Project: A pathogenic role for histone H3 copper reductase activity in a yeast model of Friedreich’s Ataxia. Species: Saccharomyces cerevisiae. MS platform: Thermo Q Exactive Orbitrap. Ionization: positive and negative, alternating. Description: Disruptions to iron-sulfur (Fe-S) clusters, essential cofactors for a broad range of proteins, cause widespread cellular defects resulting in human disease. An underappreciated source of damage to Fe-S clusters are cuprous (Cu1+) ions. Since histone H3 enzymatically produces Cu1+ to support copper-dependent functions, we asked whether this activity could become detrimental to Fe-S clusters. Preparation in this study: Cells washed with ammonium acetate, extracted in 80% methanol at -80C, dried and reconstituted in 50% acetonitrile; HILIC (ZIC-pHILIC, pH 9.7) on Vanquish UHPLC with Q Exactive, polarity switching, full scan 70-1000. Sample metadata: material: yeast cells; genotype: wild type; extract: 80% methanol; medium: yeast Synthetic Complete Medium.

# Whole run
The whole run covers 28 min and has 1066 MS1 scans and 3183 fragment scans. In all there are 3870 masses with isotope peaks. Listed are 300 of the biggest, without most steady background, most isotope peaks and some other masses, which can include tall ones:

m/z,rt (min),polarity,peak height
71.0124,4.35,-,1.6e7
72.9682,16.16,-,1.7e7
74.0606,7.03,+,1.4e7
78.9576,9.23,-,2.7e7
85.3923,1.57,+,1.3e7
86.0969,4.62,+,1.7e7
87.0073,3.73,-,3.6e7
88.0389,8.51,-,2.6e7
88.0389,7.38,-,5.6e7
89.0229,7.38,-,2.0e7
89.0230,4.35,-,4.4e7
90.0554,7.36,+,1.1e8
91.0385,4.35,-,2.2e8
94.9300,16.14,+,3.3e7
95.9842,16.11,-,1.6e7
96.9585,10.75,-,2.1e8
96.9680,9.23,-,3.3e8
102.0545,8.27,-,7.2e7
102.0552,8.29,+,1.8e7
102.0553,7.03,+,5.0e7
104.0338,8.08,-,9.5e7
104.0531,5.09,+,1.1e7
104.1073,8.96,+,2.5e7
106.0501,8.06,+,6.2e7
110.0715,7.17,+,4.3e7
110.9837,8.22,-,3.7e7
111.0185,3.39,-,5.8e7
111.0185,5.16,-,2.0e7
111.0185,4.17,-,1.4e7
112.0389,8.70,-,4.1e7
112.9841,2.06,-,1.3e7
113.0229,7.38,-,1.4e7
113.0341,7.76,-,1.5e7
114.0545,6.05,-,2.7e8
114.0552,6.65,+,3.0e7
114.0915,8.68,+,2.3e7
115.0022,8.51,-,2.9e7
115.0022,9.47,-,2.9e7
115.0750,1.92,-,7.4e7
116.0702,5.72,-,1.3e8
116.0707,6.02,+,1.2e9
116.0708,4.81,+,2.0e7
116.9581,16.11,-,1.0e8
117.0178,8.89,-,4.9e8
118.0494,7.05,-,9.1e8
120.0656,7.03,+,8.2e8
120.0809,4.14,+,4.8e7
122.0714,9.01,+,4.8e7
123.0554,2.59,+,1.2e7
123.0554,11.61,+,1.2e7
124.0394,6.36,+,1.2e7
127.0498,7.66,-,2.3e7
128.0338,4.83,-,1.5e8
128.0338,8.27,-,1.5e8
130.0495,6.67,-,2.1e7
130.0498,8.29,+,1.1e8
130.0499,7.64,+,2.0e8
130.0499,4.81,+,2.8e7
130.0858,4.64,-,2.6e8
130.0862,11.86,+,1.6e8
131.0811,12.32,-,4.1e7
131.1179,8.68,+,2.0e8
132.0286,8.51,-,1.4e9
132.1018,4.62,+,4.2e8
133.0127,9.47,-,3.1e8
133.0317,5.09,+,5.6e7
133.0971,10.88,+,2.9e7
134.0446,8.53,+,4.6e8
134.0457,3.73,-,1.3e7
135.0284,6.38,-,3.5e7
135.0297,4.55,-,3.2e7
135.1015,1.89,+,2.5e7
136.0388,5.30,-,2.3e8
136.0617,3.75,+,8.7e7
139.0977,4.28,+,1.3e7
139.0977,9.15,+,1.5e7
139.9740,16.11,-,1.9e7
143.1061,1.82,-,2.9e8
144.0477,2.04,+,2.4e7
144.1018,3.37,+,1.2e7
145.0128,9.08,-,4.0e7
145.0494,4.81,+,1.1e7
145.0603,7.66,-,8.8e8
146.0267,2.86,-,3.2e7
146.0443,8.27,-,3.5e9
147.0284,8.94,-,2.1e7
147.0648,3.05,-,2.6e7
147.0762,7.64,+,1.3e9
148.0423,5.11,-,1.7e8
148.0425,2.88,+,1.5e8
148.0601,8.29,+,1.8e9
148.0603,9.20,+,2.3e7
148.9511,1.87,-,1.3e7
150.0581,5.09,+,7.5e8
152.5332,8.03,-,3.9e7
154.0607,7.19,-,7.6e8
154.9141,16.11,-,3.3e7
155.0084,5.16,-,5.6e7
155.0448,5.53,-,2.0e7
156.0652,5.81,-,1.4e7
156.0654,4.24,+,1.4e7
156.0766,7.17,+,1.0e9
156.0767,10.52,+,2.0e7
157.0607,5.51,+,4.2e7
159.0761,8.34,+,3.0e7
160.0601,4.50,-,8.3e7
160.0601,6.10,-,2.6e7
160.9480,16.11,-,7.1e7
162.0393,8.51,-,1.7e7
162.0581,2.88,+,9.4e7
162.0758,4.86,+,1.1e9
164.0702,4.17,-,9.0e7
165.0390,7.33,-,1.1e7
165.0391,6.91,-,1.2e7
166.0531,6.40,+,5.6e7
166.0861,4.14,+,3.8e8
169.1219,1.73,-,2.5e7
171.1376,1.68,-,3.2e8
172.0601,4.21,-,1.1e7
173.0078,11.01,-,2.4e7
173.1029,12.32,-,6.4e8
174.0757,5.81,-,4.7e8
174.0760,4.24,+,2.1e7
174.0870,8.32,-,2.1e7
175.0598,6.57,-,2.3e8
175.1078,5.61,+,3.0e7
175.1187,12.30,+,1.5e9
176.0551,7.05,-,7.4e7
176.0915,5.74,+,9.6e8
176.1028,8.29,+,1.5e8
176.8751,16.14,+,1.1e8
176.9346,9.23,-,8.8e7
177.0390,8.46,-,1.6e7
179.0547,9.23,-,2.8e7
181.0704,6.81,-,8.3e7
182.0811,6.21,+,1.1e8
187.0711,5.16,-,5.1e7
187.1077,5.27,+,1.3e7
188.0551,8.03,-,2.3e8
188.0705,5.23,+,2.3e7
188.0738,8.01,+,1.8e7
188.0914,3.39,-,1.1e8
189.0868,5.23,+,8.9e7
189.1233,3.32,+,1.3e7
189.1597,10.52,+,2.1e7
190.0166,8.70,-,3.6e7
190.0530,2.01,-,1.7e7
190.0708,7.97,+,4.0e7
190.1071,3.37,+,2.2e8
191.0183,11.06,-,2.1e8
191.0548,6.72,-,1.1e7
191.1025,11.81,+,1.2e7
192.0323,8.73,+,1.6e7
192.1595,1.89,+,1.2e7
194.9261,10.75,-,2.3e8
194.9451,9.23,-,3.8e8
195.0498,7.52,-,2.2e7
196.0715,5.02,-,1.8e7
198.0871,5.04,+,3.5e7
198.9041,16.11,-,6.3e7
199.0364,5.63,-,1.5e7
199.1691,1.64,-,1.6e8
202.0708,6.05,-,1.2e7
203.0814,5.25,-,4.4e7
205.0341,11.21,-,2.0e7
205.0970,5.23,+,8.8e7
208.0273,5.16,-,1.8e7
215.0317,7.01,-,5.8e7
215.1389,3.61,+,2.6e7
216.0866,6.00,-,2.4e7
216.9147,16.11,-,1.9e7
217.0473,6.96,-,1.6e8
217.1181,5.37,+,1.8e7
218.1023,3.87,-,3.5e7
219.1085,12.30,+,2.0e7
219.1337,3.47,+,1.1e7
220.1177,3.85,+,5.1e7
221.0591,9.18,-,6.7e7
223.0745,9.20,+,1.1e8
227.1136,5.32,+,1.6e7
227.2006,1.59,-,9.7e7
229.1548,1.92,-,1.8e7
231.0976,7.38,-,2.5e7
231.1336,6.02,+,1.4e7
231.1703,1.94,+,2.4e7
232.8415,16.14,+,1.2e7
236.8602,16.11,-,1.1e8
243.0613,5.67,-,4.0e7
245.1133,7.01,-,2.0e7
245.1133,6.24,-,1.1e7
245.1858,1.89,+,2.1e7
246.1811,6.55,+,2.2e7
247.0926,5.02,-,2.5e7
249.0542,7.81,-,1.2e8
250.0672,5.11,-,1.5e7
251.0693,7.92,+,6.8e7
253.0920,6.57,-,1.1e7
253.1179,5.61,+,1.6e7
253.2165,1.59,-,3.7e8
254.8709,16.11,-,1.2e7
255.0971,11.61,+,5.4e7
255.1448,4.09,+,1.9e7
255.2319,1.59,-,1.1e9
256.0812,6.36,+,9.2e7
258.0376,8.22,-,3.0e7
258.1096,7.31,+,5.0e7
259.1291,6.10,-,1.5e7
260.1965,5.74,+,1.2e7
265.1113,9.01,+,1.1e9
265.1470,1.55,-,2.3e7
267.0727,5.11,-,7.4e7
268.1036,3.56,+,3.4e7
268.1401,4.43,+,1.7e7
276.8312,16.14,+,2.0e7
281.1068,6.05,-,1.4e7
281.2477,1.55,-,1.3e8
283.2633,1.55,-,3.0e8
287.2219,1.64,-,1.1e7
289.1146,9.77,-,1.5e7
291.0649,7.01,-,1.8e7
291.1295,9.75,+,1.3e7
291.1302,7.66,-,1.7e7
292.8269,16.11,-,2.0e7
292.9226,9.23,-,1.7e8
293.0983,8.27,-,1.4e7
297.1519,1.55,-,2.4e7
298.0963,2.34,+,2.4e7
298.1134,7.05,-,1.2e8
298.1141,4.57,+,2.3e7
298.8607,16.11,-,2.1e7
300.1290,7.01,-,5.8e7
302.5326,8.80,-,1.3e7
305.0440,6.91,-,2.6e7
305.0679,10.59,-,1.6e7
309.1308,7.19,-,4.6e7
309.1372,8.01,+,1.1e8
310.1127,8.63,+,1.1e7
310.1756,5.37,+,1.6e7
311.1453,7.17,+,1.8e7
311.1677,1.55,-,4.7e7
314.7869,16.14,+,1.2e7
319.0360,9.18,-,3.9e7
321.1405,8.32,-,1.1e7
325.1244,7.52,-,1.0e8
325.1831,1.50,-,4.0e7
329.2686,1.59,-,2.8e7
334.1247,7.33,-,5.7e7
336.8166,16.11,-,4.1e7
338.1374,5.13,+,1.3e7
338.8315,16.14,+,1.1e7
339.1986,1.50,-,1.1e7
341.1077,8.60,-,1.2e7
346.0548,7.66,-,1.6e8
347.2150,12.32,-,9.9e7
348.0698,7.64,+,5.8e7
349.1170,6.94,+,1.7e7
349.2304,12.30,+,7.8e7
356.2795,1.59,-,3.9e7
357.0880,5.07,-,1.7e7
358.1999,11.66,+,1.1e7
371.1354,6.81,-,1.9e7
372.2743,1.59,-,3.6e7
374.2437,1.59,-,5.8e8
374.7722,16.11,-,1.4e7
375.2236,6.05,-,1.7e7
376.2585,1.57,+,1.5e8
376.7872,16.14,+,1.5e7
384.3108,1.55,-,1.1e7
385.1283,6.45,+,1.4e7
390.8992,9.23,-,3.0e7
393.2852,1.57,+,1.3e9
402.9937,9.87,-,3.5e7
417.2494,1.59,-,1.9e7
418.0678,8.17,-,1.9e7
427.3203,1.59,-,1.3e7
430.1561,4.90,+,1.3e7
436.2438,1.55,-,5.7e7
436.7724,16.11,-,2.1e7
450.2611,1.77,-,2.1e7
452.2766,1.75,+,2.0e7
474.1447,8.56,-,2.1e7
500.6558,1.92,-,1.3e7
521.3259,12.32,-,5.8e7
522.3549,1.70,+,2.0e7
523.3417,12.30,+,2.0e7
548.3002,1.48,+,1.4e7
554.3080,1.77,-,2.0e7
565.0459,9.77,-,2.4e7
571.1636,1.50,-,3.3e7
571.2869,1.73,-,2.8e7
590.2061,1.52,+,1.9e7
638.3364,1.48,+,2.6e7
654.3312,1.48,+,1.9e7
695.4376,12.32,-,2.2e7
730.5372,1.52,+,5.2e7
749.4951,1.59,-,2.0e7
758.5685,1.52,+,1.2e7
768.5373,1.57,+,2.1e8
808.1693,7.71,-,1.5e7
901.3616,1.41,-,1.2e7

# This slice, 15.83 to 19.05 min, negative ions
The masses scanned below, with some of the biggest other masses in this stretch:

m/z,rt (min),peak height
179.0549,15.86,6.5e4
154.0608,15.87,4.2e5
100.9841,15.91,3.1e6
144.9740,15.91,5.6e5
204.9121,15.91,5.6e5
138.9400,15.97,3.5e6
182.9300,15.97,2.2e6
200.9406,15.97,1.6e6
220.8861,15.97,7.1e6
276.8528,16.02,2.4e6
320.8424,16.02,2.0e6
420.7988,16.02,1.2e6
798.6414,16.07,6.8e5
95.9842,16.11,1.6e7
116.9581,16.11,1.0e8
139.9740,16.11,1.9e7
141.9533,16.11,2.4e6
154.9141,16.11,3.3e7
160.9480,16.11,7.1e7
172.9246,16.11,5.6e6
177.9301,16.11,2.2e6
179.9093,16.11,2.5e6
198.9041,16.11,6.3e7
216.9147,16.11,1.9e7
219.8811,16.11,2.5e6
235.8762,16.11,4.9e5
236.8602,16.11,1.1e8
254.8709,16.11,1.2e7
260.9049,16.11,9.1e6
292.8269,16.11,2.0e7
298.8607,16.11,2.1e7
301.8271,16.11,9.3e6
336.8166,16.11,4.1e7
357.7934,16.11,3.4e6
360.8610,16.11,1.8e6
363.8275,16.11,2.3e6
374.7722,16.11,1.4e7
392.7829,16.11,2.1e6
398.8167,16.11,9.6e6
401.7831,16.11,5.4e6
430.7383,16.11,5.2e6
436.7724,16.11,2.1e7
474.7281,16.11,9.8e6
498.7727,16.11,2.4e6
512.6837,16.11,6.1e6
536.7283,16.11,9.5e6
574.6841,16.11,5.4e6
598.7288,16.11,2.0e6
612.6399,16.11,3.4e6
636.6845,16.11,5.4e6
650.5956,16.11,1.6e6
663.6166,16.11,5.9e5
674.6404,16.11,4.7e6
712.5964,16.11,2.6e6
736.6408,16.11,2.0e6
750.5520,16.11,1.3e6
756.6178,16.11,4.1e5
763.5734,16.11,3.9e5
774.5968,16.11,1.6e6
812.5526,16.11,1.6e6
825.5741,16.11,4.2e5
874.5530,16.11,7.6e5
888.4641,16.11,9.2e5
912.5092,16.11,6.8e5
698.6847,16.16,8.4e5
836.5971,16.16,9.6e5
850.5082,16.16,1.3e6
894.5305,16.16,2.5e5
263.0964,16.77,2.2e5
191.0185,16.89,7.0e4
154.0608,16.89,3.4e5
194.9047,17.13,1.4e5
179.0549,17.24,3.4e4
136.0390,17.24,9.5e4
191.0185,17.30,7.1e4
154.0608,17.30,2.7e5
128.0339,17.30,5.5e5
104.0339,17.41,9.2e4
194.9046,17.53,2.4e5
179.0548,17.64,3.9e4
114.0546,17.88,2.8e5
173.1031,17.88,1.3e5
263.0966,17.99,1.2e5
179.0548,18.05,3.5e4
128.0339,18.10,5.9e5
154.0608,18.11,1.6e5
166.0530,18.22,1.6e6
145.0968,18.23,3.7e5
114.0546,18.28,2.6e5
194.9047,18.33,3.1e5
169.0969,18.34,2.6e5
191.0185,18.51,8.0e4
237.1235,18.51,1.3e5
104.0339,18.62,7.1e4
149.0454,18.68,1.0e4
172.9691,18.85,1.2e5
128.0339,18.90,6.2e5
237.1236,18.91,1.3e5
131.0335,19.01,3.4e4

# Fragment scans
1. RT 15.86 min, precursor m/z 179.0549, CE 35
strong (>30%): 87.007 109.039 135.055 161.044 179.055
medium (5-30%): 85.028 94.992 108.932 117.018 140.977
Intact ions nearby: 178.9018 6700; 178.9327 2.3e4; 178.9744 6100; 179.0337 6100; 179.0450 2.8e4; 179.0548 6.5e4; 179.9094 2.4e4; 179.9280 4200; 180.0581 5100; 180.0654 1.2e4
Ion formula C6H11O6-; adduct and structure open. Some main peaks are unassigned, so the spectrum may be mixed. The spectrum may be mixed.

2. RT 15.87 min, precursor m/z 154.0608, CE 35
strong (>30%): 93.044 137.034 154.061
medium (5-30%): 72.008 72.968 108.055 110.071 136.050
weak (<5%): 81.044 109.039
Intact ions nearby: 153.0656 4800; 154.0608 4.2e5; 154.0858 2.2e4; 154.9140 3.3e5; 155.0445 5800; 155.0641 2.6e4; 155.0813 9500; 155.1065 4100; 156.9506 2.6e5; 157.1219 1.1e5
Tentative composition C6H8N3O2-. This spectrum alone may not be enough to confirm it.

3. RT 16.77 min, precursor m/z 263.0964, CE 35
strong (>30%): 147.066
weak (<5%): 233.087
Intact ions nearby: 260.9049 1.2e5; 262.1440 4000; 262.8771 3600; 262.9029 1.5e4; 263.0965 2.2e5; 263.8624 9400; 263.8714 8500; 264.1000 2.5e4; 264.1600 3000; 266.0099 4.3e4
C12H15N4OS-; most likely C12H16N4OS as [M-H]-. No structure assigned.
Assigned peaks: 147.066 C7H7N4-

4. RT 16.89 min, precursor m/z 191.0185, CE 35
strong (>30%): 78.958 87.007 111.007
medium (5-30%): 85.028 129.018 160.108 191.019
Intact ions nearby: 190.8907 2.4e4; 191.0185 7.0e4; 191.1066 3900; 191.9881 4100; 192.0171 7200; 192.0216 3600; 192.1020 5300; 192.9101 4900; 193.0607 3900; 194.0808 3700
Ion formula C6H7O7-; adduct and structure open. A better scan would help confirm this.

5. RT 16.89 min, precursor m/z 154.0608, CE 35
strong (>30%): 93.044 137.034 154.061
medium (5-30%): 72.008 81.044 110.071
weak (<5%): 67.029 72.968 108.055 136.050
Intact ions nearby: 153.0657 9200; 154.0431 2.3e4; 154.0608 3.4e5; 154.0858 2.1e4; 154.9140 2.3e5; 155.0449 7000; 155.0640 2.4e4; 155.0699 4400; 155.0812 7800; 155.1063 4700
Tentative composition C6H8N3O2-. This spectrum alone may not be enough to confirm it.

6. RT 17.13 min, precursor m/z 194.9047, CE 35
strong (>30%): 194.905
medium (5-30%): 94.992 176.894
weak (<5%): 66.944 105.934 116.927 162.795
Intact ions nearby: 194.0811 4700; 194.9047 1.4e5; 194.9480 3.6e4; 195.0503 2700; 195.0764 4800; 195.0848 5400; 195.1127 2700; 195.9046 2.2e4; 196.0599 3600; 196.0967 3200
Likely inorganic or metal-containing ion.

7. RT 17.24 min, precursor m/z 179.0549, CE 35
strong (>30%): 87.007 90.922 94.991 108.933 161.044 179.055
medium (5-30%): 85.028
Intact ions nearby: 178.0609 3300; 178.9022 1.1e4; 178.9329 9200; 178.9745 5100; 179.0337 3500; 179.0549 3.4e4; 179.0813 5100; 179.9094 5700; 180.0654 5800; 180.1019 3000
Tentative composition C6H11O6-. A better scan would help confirm this. The spectrum may be mixed.

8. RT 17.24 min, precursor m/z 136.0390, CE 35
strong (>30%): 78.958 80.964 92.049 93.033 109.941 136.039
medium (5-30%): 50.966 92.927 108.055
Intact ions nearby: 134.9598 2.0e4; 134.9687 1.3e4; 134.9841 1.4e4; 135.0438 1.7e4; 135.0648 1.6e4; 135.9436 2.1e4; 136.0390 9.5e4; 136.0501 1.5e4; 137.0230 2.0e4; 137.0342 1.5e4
Neutral losses: HNCO to 93.033, CO2 to 92.049. No formula scored well. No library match.

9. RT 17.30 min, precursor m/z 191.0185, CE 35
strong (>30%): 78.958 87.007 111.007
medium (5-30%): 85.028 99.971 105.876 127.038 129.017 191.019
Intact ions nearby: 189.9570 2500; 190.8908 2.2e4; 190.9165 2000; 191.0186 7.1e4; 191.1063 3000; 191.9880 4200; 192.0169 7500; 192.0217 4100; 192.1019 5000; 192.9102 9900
Tentative composition C6H7O7-. This spectrum alone may not be enough to confirm it. Some main peaks are unassigned, so the spectrum may be mixed.

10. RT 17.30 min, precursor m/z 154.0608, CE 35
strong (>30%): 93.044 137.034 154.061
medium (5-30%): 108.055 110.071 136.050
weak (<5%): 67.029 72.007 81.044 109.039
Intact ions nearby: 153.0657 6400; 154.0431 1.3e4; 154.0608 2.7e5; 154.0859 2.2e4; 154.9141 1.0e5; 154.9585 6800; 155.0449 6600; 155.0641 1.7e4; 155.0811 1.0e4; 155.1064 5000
Tentative composition C6H8N3O2-. This spectrum alone may not be enough to confirm it.

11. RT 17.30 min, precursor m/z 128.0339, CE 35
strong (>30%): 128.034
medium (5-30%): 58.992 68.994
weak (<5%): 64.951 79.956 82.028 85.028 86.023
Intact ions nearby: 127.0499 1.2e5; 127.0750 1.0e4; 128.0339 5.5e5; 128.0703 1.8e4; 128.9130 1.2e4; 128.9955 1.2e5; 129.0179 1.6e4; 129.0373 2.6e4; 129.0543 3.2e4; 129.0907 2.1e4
Neutral losses: C2H2O to 86.023, HNCO to 85.028, CH2O2 to 82.028. No formula scored well. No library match.

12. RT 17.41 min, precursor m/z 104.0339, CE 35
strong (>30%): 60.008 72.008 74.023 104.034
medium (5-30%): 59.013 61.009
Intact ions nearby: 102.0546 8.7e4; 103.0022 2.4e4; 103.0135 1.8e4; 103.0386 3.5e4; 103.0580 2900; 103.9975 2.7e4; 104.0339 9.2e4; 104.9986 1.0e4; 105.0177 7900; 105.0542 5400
Neutral losses: CH2O to 74.023, CH4O to 72.008. Fragments with one fitting formula: 59.013 C2H3O2-. No formula scored well. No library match.

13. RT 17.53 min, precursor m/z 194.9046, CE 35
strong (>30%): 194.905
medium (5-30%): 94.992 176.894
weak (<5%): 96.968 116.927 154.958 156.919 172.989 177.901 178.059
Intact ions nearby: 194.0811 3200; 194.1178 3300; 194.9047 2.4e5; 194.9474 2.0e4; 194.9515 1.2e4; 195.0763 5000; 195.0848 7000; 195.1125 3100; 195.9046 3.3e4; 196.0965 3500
Likely inorganic or metal-containing ion.

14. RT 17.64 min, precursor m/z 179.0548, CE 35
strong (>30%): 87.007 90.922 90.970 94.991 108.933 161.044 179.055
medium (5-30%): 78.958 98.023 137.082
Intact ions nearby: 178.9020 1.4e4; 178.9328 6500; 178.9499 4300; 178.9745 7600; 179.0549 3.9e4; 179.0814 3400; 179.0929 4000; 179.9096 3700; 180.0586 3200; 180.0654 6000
Tentative composition C6H11O6-. A better scan would help confirm this. Some main peaks are unassigned, so the spectrum may be mixed. The spectrum may be mixed.

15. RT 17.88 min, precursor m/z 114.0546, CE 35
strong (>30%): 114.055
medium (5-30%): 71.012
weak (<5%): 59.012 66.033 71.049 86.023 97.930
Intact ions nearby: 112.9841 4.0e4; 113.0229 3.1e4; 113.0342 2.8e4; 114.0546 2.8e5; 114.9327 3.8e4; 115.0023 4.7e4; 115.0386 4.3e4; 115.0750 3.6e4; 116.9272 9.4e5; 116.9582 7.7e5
Neutral losses: C2H4 to 86.023, HNCO to 71.049. Fragments with one fitting formula: 86.023 C3H4NO2-. No formula scored well. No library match.

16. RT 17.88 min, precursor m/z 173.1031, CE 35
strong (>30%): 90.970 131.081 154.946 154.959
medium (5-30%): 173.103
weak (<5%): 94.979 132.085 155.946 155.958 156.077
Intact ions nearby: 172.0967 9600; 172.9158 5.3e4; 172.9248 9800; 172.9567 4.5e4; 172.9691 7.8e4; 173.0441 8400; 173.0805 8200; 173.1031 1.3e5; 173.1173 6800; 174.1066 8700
Tentative composition C6H13N4O2-. This spectrum alone may not be enough to confirm it. Some main peaks are unassigned, so the spectrum may be mixed. The spectrum may be mixed.

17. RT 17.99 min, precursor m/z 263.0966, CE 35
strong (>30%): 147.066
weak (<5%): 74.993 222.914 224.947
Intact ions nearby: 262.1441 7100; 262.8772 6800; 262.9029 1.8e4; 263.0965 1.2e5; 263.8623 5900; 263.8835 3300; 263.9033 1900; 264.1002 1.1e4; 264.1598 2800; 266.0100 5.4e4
Candidate ion formulas, none certain: C11H19O5S- 0.19. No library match.

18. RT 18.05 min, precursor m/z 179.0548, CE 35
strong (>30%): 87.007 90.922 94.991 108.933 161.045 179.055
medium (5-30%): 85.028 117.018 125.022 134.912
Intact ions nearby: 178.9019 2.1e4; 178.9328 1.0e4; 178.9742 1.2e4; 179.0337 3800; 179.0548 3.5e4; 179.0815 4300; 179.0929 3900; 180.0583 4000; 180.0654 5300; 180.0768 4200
Tentative composition C6H11O6-. A better scan would help confirm this. Some main peaks are unassigned, so the spectrum may be mixed. The spectrum may be mixed.

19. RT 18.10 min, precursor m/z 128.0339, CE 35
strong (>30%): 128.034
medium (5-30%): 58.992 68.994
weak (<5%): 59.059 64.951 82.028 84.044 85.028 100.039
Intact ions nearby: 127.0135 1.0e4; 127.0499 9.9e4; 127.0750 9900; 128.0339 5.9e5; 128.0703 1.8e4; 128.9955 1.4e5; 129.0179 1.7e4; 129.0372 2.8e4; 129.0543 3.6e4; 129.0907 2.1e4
Neutral losses: CO to 100.039, HNCO to 85.028, CO2 to 84.044, CH2O2 to 82.028. No formula scored well. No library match.

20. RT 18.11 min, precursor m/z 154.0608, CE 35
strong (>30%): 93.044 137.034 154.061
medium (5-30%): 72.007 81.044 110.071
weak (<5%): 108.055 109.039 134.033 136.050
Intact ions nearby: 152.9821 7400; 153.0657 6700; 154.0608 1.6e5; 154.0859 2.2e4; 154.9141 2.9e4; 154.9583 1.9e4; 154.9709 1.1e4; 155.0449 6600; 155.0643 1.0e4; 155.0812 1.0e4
Tentative composition C6H8N3O2-. This spectrum alone may not be enough to confirm it.

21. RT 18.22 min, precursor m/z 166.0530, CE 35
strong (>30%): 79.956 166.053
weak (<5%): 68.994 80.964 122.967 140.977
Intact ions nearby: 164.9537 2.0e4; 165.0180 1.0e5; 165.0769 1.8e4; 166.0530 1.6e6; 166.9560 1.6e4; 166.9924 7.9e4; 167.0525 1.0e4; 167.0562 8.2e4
Likely inorganic or metal-containing ion. A better scan would help confirm this.

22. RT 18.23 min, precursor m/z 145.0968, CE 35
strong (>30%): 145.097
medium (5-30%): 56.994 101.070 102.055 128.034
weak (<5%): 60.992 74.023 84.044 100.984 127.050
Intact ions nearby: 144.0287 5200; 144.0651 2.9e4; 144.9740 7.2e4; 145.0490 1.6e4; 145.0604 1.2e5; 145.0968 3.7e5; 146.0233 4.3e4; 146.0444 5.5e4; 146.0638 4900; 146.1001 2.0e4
Tentative composition C6H13N2O2-. This spectrum alone may not be enough to confirm it.

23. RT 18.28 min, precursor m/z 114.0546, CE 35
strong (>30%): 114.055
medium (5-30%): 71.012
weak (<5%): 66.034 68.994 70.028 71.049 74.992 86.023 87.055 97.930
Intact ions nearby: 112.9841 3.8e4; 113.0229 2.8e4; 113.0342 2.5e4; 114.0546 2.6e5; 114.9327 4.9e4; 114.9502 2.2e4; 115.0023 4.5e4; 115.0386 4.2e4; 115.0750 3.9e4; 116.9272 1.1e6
Neutral losses: C2H4 to 86.023, HNCO to 71.049. No formula scored well. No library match.

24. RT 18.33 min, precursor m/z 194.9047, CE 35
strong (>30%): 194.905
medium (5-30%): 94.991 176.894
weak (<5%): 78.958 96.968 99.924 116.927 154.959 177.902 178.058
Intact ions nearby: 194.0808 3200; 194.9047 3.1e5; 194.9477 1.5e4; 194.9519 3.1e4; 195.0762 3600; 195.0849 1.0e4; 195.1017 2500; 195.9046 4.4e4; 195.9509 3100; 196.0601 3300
Likely inorganic or metal-containing ion.

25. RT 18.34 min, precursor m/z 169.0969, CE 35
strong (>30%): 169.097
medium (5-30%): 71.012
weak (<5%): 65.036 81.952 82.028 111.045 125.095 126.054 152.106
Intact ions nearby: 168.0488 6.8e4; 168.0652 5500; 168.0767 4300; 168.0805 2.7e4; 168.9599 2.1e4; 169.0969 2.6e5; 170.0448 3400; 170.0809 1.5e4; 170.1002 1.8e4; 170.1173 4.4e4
Tentative composition C8H13N2O2-. This spectrum alone may not be enough to confirm it.

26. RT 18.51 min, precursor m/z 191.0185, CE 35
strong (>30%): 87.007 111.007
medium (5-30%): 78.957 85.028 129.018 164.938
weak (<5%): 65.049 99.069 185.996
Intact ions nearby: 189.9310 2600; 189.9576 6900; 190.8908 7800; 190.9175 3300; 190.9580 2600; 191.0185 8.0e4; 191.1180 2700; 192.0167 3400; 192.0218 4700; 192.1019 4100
Tentative composition C6H7O7-. This spectrum alone may not be enough to confirm it.

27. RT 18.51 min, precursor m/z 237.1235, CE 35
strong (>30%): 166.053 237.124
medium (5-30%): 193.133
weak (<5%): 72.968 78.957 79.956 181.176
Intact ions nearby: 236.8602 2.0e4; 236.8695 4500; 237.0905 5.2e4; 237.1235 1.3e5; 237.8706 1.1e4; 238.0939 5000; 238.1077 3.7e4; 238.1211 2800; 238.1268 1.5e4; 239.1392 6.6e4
Candidate ion formulas, none certain: C12H17N2O3- 0.87. If right, neutral C12H18N2O3, [M-H]-. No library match.

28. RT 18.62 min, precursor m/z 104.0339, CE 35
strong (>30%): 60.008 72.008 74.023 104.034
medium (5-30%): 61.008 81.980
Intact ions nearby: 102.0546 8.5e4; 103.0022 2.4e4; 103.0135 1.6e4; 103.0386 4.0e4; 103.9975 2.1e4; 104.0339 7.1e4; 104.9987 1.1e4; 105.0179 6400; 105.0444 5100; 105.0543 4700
Neutral losses: CH2O to 74.023, CH4O to 72.008. No formula scored well. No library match.

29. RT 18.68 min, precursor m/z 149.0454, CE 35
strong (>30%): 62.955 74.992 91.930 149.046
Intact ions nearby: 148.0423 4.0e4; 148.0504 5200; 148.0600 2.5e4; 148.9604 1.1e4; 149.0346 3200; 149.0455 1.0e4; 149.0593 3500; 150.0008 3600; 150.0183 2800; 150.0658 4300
Tentative composition C5H9O5-. The spectrum may be mixed.

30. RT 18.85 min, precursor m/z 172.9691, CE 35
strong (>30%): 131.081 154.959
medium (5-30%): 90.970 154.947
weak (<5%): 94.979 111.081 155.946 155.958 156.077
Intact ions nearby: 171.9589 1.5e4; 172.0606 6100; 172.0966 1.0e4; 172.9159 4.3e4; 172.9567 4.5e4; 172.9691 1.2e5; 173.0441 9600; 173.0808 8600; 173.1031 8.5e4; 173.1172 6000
Likely inorganic or metal-containing ion. The spectrum may be mixed.

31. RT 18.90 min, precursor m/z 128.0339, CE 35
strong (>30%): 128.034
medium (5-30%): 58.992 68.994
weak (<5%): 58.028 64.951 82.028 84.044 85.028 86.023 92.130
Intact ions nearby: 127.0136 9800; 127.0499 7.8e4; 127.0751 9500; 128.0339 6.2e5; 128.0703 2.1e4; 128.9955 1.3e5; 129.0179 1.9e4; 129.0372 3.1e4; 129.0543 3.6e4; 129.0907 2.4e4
Neutral losses: C2H2O to 86.023, HNCO to 85.028, CO2 to 84.044, CH2O2 to 82.028. No formula scored well. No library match.

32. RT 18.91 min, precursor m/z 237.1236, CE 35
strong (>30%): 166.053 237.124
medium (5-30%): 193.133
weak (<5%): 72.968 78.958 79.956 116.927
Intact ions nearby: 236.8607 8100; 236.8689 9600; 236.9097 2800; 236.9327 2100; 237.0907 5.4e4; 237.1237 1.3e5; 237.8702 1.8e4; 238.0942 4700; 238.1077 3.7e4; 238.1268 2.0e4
Candidate ion formulas, none certain: C12H17N2O3- 0.86. If right, neutral C12H18N2O3, [M-H]-. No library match.

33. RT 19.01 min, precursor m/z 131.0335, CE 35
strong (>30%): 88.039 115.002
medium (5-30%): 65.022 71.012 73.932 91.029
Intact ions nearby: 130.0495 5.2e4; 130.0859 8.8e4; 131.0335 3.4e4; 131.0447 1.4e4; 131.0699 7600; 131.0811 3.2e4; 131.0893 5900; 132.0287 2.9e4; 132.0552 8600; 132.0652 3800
Fragments with one fitting formula: 115.002 C4H3O4-. No formula scored well. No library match. The spectrum may be mixed.

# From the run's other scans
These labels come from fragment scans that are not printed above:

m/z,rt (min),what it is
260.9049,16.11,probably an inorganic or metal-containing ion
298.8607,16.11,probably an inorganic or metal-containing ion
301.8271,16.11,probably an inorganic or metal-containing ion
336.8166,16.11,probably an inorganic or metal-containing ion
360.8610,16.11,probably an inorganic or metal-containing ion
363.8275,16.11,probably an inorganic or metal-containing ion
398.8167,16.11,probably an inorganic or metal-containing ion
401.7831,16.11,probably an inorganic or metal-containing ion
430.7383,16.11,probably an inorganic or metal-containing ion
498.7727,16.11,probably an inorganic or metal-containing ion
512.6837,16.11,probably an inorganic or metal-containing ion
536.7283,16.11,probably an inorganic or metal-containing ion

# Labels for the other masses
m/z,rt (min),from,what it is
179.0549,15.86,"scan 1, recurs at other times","probably C6H11O6- (the spectrum may be mixed) (perhaps background, or a peak's tail)"
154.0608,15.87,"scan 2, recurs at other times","tentatively C6H8N3O2- (perhaps background, or a peak's tail)"
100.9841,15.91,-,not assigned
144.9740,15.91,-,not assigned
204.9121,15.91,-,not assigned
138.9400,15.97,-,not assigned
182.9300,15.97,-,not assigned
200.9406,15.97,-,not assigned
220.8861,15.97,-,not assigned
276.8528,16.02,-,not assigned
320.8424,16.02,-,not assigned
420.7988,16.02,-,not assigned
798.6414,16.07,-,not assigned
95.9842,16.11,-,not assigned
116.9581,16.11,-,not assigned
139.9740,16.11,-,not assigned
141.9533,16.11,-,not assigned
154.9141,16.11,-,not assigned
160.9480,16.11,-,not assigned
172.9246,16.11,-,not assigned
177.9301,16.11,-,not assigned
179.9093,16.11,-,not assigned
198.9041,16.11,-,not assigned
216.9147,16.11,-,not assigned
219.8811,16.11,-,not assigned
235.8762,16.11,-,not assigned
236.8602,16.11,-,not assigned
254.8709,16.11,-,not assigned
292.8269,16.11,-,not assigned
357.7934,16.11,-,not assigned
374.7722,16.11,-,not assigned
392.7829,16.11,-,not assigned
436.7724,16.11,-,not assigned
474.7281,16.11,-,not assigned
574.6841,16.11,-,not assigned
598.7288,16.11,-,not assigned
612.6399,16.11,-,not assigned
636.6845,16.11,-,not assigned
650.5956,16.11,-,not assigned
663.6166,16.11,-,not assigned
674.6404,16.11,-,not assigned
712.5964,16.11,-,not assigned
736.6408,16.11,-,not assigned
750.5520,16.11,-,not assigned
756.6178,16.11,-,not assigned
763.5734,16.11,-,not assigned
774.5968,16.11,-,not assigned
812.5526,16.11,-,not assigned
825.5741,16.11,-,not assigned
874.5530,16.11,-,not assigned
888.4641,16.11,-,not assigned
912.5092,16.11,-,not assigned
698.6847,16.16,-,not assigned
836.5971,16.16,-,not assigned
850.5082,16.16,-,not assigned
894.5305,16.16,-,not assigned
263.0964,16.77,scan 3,probably C12H16N4OS [M-H]-
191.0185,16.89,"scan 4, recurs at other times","probably C6H7O7- (perhaps background, or a peak's tail)"
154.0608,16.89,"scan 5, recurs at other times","tentatively C6H8N3O2- (perhaps background, or a peak's tail)"
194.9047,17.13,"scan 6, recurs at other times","probably an inorganic or metal-containing ion (perhaps background, or a peak's tail)"
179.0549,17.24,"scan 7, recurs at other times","tentatively C6H11O6- (the spectrum may be mixed) (perhaps background, or a peak's tail)"
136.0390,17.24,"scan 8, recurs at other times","not assigned (perhaps background, or a peak's tail)"
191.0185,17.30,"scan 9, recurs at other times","tentatively C6H7O7- (the spectrum may be mixed) (perhaps background, or a peak's tail)"
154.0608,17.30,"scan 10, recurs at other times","tentatively C6H8N3O2- (perhaps background, or a peak's tail)"
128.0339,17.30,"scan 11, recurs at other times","not assigned (perhaps background, or a peak's tail)"
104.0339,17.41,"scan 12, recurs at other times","not assigned (perhaps background, or a peak's tail)"
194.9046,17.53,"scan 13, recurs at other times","probably an inorganic or metal-containing ion (perhaps background, or a peak's tail)"
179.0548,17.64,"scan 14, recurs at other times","tentatively C6H11O6- (the spectrum may be mixed) (perhaps background, or a peak's tail)"
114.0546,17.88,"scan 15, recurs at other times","not assigned (perhaps background, or a peak's tail)"
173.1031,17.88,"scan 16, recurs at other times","tentatively C6H13N4O2- (the spectrum may be mixed) (perhaps background, or a peak's tail)"
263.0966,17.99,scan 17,not assigned
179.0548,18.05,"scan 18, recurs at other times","tentatively C6H11O6- (the spectrum may be mixed) (perhaps background, or a peak's tail)"
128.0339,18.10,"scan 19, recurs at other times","not assigned (perhaps background, or a peak's tail)"
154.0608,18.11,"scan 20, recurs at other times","tentatively C6H8N3O2- (perhaps background, or a peak's tail)"
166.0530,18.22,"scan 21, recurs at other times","probably an inorganic or metal-containing ion (perhaps background, or a peak's tail)"
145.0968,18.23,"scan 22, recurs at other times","tentatively C6H13N2O2- (perhaps background, or a peak's tail)"
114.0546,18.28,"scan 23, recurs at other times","not assigned (perhaps background, or a peak's tail)"
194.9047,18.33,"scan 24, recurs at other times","probably an inorganic or metal-containing ion (perhaps background, or a peak's tail)"
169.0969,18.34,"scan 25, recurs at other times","tentatively C8H13N2O2- (perhaps background, or a peak's tail)"
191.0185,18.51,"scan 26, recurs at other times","tentatively C6H7O7- (perhaps background, or a peak's tail)"
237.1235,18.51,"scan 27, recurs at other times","not assigned (perhaps background, or a peak's tail)"
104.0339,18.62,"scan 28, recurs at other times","not assigned (perhaps background, or a peak's tail)"
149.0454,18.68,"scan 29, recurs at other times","tentatively C5H9O5- (the spectrum may be mixed) (perhaps background, or a peak's tail)"
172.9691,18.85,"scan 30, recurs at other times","probably an inorganic or metal-containing ion (perhaps background, or a peak's tail)"
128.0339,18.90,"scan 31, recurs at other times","not assigned (perhaps background, or a peak's tail)"
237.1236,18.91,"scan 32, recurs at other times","not assigned (perhaps background, or a peak's tail)"
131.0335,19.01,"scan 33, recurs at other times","not assigned (perhaps background, or a peak's tail)"